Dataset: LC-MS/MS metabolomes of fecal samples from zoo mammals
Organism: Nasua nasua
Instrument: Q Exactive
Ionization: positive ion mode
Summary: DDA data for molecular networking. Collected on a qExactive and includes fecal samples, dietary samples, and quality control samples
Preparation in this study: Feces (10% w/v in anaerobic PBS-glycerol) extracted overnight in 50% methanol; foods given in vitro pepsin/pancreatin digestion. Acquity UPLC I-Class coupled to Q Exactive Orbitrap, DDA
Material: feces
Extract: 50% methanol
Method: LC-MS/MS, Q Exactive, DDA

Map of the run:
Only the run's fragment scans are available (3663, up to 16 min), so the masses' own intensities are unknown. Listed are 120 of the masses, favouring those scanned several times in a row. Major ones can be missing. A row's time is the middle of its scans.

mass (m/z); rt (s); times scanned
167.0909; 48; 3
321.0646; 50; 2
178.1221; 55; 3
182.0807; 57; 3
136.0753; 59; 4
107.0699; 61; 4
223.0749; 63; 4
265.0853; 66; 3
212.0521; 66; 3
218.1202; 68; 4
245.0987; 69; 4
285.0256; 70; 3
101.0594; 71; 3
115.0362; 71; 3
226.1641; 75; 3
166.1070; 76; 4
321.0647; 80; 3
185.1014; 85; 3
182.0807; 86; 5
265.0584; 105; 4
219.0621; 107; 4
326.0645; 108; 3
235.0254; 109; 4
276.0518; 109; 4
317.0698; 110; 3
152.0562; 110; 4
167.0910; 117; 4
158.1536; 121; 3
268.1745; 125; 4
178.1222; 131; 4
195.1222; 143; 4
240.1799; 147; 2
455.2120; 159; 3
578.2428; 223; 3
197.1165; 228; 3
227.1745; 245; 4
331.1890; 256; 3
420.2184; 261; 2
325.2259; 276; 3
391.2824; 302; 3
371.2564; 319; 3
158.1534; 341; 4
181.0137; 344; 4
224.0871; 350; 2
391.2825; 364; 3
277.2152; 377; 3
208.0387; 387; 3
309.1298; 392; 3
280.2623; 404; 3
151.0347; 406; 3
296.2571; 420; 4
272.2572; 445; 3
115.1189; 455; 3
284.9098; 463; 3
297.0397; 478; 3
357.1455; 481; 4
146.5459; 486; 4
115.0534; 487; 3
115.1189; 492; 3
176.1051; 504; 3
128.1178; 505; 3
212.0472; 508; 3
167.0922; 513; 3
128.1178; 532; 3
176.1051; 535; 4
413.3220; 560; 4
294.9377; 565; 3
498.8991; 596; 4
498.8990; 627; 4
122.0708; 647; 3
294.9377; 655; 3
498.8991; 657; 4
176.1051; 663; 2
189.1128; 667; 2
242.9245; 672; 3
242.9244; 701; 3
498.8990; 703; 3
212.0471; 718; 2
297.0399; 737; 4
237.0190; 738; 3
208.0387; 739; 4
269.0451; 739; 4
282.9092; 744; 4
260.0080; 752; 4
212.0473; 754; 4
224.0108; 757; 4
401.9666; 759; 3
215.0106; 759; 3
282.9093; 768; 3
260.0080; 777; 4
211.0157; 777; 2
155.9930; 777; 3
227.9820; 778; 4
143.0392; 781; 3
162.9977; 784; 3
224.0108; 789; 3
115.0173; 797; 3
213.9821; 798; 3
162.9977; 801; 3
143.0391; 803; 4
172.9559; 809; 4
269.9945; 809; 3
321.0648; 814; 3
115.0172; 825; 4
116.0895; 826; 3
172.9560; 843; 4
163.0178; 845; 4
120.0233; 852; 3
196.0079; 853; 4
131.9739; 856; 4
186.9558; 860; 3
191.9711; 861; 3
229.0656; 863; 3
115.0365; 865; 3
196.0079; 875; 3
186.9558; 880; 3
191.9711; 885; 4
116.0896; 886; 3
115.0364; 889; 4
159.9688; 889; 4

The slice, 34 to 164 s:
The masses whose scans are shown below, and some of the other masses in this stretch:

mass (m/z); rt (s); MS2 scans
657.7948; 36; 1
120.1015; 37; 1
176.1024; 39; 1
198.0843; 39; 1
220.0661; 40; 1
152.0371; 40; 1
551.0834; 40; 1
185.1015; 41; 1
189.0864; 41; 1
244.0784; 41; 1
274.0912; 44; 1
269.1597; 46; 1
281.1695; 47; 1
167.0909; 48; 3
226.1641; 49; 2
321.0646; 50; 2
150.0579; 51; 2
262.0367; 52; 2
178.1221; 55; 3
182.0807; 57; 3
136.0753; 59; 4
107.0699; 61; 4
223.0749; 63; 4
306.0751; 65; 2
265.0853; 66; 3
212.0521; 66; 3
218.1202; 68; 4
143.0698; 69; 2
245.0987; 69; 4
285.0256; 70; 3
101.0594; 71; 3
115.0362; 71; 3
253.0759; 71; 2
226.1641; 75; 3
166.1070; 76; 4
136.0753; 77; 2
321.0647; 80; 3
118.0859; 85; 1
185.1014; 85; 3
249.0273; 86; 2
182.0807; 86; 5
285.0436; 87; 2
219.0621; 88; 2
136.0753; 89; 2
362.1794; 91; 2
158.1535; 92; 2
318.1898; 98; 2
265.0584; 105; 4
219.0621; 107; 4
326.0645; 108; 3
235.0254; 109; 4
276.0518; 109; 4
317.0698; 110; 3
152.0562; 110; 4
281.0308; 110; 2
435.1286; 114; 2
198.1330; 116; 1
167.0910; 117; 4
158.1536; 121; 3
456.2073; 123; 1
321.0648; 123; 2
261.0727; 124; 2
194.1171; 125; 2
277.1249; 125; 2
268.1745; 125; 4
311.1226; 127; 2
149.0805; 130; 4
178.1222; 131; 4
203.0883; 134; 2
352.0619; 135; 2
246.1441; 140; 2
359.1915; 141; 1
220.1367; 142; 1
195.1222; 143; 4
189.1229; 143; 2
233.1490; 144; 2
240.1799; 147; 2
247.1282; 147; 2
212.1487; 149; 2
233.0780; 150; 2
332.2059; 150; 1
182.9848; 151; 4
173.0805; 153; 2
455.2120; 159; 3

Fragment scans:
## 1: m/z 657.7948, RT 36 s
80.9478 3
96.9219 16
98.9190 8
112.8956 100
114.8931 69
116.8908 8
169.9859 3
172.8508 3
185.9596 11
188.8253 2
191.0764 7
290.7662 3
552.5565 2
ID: Reads as inorganic or metal-containing ion.

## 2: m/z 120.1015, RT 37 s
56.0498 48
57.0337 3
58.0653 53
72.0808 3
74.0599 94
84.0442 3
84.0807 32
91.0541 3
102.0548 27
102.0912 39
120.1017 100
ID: Assigned ions: 74.0599 C3H8NO+, 58.0653 C3H8N+, 56.0498 C3H6N+. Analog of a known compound (CC(O)CNC(C)C(=O)O); mass difference -27.9949, -CO. Formula C5H13NO2, [M+H]+. The scaffold is a hypothesis.

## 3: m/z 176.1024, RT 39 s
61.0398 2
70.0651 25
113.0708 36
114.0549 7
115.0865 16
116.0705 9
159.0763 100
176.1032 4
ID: Assigned ions: 159.0763 C6H11N2O3+, 113.0708 C5H9N2O+, 70.0651 C4H8N+. [M+H]+, C6H13N3O3, NC(=O)NCCCC(N)C(=O)O, Citrulline [level 2]

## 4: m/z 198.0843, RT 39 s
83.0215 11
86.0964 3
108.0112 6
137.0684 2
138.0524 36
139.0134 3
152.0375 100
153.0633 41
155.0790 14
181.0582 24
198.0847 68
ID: Appears at about the same time as scan 3, and the two masses fit one molecule, C6H13N3O3, as [M+H]+ there and [M+Na]+ here. The ion is then C6H13N3NaO3+.

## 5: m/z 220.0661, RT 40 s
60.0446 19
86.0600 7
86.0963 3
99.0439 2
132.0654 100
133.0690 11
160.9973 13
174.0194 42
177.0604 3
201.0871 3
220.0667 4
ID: Appears at about the same time as scan 3, and together they fit one molecule, C6H13N3O3, as [M+H]+ there and [M+2Na-H]+ here. Without that clue: Not annotated.

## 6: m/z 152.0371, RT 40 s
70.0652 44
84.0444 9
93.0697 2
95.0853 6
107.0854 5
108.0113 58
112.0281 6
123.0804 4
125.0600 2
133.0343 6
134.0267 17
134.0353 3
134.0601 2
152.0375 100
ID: Mass differences fit H2O to 134.0267. Ion formula probably C4H10NO3S+. The call may need more than this one scan.
Candidates, with the chance of each:
2-(ethenylamino)ethanesulfonic acid, C=CNCCS(=O)(=O)O as [M+H]+ 35%
2-(2-hydroxyethylamino)ethanesulfonic acid, O=S(=O)(O)CCNCCO as [M+H-H2O]+ 10%
2-(aziridin-1-yl)ethanesulfonic acid, O=S(=O)(O)CCN1CC1 as [M+H]+ 6%
other 49%

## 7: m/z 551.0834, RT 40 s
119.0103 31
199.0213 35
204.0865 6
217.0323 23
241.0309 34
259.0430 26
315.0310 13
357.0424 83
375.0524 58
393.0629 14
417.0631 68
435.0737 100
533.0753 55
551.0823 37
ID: C18H24NaO18+; most likely C18H24O18 as [M+Na]+. No structure assigned. Likely class: Organooxygen compounds.
Candidates for C18H24O18 [M+Na]+, with the chance of each:
Delta4,5-unsaturated trigalacturonate, O=C(O)C1=CC(O)C(O)C(OC2C(C(=O)O)OC(OC3C(C(=O)O)OC(O)C(O)C3O)C(O)C2O)O1 47%
O=COC1=CC(O)C(O)C(OC2C(OC=O)OC(OC3C(OC=O)OC(O)C(O)C3O)C(O)C2O)O1 18%
other 35%

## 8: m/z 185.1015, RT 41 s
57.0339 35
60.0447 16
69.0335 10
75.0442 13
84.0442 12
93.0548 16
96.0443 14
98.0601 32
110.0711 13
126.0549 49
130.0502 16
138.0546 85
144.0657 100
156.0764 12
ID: Ion formula C6H17O6+; adduct and structure open. This ion alone may not settle the call. Some main peaks are unassigned, so the spectrum may be mixed.

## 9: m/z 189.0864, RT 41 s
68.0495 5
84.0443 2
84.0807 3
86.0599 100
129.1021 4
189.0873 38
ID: C7H13N2O4+; most likely C7H12N2O4 as [M+H]+. No structure assigned.
Candidates for C7H12N2O4 [M+H]+, with the chance of each:
O=C(O)CNC(=O)C1CC(O)CN1 45%
other 55%

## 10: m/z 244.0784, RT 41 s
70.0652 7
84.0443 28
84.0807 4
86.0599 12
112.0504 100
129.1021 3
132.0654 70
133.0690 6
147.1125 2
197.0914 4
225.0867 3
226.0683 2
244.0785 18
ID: C8H15NNaO6+; most likely C8H15NO6 as [M+Na]+. No structure assigned. A better scan would help confirm this.
Candidates for C8H15NO6 [M+Na]+, with the chance of each:
N-Acetyl-D-Mannosamine, CC(=O)NC(C=O)C(O)C(O)C(O)CO 17%
N-acetylglucosamine, CC(=O)NC1C(O)OC(CO)C(O)C1O 9%
other 74%

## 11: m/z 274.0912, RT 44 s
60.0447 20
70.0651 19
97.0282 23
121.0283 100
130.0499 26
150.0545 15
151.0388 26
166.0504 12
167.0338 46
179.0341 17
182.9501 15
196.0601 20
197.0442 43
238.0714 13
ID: Peaks explained: 197.0442 C9H9O5+, 167.0338 C8H7O4+, 121.0283 C7H5O2+. Ion formula C11H16NO7+; adduct and structure open.

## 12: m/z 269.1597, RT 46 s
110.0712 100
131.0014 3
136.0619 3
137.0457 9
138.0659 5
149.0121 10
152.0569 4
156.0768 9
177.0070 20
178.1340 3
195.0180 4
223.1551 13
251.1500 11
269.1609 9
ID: Neutral losses: H2O (water) to 251.1500, CH2O2 (formic acid (or H2O + CO)) to 223.1551. Diagnostic: 110.0712 histidine immonium. Formula C12H20N4O3, ion [M+H]+. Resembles Histidinyl-Isoleucine (CCC(C)C(NC(=O)C(N)Cc1cnc[nH]1)C(=O)O) but not peak for peak; possibly an isomer. The spectrum does not separate it from Histidinyl-Leucine (CC(C)CC(NC(=O)C(N)Cc1c[nH]cn1)C(=O)O).

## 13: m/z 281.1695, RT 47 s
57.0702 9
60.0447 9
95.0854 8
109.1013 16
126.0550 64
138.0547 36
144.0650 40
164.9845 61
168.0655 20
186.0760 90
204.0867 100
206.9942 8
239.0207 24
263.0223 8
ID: Peaks explained: 204.0867 C8H14NO5+, 186.0760 C8H12NO4+. C11H25N2O6+; most likely C11H21NO6 as [M+NH4]+. No structure assigned. Likely class: Organooxygen compounds.
Candidates for C11H21NO6 [M+NH4]+, with the chance of each:
CC(=O)NC1C(OC(C)C)OC(CO)C(O)C1O 45%
CCCOC1OC(CO)C(O)C(O)C1NC(C)=O 27%
other 28%

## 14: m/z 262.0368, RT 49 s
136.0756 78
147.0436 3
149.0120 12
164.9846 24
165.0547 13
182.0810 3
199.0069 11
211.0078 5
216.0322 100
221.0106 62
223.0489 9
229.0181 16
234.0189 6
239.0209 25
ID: Assigned product ions: 216.0322 C8H10NO4S+, 136.0756 C8H10NO+. Ion formula C9H12NO6S+; adduct and structure open. Likely class: Carboxylic acids and derivatives.

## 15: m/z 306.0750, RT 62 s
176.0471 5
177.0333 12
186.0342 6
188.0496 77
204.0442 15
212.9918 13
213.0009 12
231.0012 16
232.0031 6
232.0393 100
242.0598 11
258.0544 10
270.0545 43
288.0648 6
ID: Formula C18H11NO4 ([M+H]+), rings plus double bonds: 14. No structure assigned.

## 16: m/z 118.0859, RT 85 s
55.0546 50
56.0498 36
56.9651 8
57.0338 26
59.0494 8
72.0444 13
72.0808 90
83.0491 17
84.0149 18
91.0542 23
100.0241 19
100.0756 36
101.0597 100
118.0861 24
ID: Fragment formulas: 101.0597 C5H9O2+, 72.0808 C4H10N+. Ion formula C5H12NO2+; adduct and structure open. May be an in-source fragment.

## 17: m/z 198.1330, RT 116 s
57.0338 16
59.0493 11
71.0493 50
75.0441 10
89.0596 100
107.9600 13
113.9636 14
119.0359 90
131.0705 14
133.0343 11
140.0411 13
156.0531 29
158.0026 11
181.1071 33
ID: Assigned ions: 181.1071 C7H17O5+, 89.0596 C4H9O2+, 71.0493 C4H7O+, 57.0338 C3H5O+. C7H20NO5+; most likely C7H16O5 as [M+NH4]+. No structure assigned. Likely class: Glycerolipids.
Candidates for C7H16O5 [M+NH4]+, with the chance of each:
3-(2-hydroxy-3-methoxypropoxy)propane-1,2-diol, COCC(O)COCC(O)CO 8%
3-[(2S)-3-hydroxy-2-methoxypropoxy]propane-1,2-diol, COC(CO)COCC(O)CO 7%
other 85%

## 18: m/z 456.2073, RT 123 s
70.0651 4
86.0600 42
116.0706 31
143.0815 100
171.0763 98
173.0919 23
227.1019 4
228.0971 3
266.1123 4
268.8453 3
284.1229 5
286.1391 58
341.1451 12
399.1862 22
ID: Fragment formulas: 171.0763 C7H11N2O3+, 143.0815 C6H11N2O2+. C19H30N5O8+; most likely C19H29N5O8 as [M+H]+. No structure assigned.
Candidates for C19H29N5O8 [M+H]+, with the chance of each:
NCC(=O)N1CC(O)CC1C(=O)N1CC(O)CC1C(=O)NCC(=O)N1CCCC1C(=O)O (in silico) 22%
other 78%

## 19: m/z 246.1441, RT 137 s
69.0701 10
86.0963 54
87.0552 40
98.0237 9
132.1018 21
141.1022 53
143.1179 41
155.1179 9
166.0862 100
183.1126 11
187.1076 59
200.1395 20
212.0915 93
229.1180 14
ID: C10H20N3O4+; most likely C10H19N3O4 as [M+H]+. No structure assigned. Likely class: Carboxylic acids and derivatives.
Candidates for C10H19N3O4 [M+H]+, with the chance of each:
Asparaginyl-Isoleucine, CCC(C)C(NC(=O)C(N)CC(N)=O)C(=O)O 18%
Asn-Leu, CC(C)CC(NC(=O)C(N)CC(N)=O)C(=O)O 4%
other 78%

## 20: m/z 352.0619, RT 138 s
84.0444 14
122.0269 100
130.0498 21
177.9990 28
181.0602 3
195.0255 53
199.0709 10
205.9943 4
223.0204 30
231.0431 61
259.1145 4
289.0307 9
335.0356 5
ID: Fragment formulas: 231.0431 C8H11N2O4S+, 223.0204 C6H11N2O3S2+, 195.0255 C5H11N2O2S2+, 122.0269 C3H8NO2S+. Ion formula C11H18N3O6S2+; adduct and structure open.
Candidates, with the chance of each:
NC(CCC(=O)NC(CSSCC(N)C(=O)O)C(=O)O)C(=O)O as [M+H-H2O]+ 19%
NC(CCC(=O)NC1CSSCC(C(=O)O)NC1=O)C(=O)O as [M+H]+ 8%
other 73%

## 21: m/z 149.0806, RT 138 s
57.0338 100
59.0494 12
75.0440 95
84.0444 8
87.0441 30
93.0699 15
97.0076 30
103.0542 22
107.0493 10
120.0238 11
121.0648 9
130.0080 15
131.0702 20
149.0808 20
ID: Assigned ions: 75.0440 C3H7O2+, 57.0338 C3H5O+. Ion formula C6H13O4+; adduct and structure open.

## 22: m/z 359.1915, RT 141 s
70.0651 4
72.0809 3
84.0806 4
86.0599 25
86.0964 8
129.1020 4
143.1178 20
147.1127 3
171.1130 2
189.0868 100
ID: Assigned ions: 189.0868 C7H13N2O4+, 143.1178 C7H15N2O+, 86.0964 C5H12N+, 86.0599 C4H8NO+. C15H27N4O6+; most likely C15H26N4O6 as [M+H]+. No structure assigned. Likely class: Carboxylic acids and derivatives.
Candidates for C15H26N4O6 [M+H]+, with the chance of each:
CC(C)CC(NC(=O)CN)C(=O)N1CC(O)CC1C(=O)NCC(=O)O (in silico) 10%
CCC(C)C(NC(=O)CN)C(=O)N1CC(O)CC1C(=O)NCC(=O)O (in silico) 4%
other 86%

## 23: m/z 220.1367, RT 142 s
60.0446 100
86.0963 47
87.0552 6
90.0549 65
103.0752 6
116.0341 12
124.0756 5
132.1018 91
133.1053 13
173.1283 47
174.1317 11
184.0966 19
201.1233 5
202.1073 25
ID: Tentatively Serylleucine, CC(C)CC(NC(=O)C(N)CO)C(=O)O or a related isomer (C9H18N2O4, [M+H]+). Likely class: Carboxylic acids and derivatives. The selected precursor is its M+1 isotope peak.

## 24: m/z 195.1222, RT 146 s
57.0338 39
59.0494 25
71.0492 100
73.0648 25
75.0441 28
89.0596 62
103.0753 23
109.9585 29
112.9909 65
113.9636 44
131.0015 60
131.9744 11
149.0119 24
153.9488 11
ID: Assigned ions: 89.0596 C4H9O2+, 71.0492 C4H7O+, 57.0338 C3H5O+. C8H19O5+; most likely C8H18O5 as [M+H]+. No structure assigned.
Candidates for C8H18O5 [M+H]+, with the chance of each:
3-(2,3-dimethoxypropoxy)propane-1,2-diol, COCC(COCC(O)CO)OC 14%
3-(3-hydroxy-2-methoxypropoxy)-2-methoxypropan-1-ol, COC(CO)COCC(CO)OC 5%
1-(2-hydroxy-3-methoxypropoxy)-3-methoxypropan-2-ol, COCC(O)COCC(O)COC 4%
2-(1-hydroxy-3-methoxypropan-2-yl)oxy-3-methoxypropan-1-ol, COCC(CO)OC(CO)COC 3%
3-(1,3-dimethoxypropan-2-yloxy)propane-1,2-diol, COCC(COC)OCC(O)CO 3%
other 71%

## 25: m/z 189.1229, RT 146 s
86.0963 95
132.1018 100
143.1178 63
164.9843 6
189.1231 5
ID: Assigned product ions: 143.1178 C7H15N2O+, 132.1018 C6H14NO2+, 86.0963 C5H12N+. C8H17N2O3+; most likely C8H16N2O3 as [M+H]+. No structure assigned. Likely class: Carboxylic acids and derivatives.
Candidates for C8H16N2O3 [M+H]+, with the chance of each:
Gly-Ile, CCC(C)C(NC(=O)CN)C(=O)O 15%
Gly-Leu, CC(C)CC(NC(=O)CN)C(=O)O 12%
other 73%

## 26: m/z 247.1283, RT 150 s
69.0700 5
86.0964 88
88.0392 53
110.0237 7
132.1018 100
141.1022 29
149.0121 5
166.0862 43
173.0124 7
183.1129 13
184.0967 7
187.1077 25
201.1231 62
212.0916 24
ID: Neutral losses: CH2O2 (formic acid (or H2O + CO)) to 201.1231. Diagnostic: 86.0964 leucine/isoleucine immonium. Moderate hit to aspartylleucine, CC(C)CC(NC(=O)C(N)CC(=O)O)C(=O)O; C10H18N2O5 as [M+H]+. The formula is firmer than the structure.

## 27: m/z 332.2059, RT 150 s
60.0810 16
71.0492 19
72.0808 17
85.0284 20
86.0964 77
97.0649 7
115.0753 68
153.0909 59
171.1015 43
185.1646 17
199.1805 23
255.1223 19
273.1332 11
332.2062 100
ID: Mass differences fit C3H9N to 273.1332. Fragments: 171.1015 C9H15O3+, 153.0909 C9H13O2+, 115.0753 C6H11O2+, 86.0964 C5H12N+. Tentatively the lipid CAR 9:1;O2 (C16H29NO6, [M+H]+).

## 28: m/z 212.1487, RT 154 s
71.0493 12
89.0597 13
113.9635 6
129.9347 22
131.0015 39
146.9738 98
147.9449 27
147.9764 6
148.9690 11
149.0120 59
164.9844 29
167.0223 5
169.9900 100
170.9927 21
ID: No annotation.

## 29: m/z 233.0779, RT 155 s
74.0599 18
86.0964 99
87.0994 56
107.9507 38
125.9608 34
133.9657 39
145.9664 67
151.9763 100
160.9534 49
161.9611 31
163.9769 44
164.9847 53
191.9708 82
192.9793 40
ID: Reads as inorganic or metal-containing ion. A better scan would help confirm this.

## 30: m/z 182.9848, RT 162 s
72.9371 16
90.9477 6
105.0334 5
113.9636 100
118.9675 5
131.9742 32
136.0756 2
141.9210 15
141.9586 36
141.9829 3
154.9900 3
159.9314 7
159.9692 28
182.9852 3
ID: Reads as inorganic or metal-containing ion.

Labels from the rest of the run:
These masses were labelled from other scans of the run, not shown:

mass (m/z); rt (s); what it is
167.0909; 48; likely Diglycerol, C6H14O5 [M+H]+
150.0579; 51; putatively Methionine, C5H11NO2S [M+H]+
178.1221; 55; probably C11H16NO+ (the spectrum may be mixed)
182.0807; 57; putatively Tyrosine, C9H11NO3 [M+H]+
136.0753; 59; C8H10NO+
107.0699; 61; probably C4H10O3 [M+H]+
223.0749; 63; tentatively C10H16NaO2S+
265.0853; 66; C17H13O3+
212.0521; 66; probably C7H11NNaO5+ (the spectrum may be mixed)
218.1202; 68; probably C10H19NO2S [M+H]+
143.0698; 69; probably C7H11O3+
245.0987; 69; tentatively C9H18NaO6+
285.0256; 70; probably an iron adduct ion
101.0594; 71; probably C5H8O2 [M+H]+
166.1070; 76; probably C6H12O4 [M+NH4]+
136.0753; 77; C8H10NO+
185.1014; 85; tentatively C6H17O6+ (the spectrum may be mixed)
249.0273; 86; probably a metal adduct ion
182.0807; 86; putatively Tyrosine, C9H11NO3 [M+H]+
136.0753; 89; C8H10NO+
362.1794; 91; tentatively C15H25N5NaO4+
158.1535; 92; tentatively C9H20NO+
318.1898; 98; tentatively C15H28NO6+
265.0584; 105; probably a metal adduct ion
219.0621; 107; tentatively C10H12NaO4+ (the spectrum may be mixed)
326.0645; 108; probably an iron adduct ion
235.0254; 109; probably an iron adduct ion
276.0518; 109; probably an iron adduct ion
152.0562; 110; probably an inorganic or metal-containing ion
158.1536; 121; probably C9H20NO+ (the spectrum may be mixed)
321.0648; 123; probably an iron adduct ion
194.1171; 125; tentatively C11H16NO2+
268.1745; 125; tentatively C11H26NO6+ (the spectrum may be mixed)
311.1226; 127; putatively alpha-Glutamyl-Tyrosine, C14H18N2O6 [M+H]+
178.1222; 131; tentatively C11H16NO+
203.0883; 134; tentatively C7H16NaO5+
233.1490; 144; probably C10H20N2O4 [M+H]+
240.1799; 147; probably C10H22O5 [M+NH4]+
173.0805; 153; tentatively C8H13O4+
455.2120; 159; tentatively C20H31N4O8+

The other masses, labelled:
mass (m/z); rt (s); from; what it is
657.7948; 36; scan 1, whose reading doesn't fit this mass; not assigned
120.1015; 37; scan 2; probably C5H13NO2 [M+H]+
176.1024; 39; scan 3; putatively Citrulline, C6H13N3O3 [M+H]+
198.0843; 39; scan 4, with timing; probably [M+Na]+ of the molecule that gives 176.1024 (putatively Citrulline)
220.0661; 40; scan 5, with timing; probably [M+2Na-H]+ of the molecule that gives 176.1024 (putatively Citrulline)
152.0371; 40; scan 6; tentatively C4H10NO3S+
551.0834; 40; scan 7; probably C18H24O18 [M+Na]+
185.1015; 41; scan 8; probably C6H17O6+ (the spectrum may be mixed)
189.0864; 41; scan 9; probably C7H12N2O4 [M+H]+
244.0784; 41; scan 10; probably C8H15NO6 [M+Na]+
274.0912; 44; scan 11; C11H16NO7+
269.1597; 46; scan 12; tentatively Histidinyl-Isoleucine or an isomer, C12H20N4O3 [M+H]+
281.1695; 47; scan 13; probably C11H21NO6 [M+NH4]+
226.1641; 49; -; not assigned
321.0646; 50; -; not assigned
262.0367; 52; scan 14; C9H12NO6S+
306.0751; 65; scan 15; probably C18H11NO4 [M+H]+
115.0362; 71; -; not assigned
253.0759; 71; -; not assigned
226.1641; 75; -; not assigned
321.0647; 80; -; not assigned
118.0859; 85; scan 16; C5H12NO2+
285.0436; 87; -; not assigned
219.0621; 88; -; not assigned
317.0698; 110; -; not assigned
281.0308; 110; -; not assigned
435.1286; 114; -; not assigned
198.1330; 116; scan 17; probably C7H16O5 [M+NH4]+
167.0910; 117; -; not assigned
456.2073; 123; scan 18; probably C19H29N5O8 [M+H]+
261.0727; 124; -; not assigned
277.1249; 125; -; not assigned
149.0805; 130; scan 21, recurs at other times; C6H13O4+ (perhaps background, or a peak's tail)
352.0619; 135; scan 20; C11H18N3O6S2+
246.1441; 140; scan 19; probably C10H19N3O4 [M+H]+
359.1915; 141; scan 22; probably C15H26N4O6 [M+H]+
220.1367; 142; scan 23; perhaps an isotope peak of C9H19N2O4+
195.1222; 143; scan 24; probably C8H18O5 [M+H]+
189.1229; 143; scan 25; probably C8H16N2O3 [M+H]+
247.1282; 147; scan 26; tentatively aspartylleucine or an isomer, C10H18N2O5 [M+H]+
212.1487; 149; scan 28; not assigned
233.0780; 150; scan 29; probably an inorganic or metal-containing ion
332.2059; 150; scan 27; tentatively CAR 9:1;O2, C16H29NO6 [M+H]+
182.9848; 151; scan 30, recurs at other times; probably an inorganic or metal-containing ion (perhaps background, or a peak's tail)

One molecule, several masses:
- At 39 s, 3 masses probably come from one molecule, putatively Citrulline (C6H13N3O3): 176.1024 [M+H]+, 198.0843 [M+Na]+ and 220.0661 [M+2Na-H]+.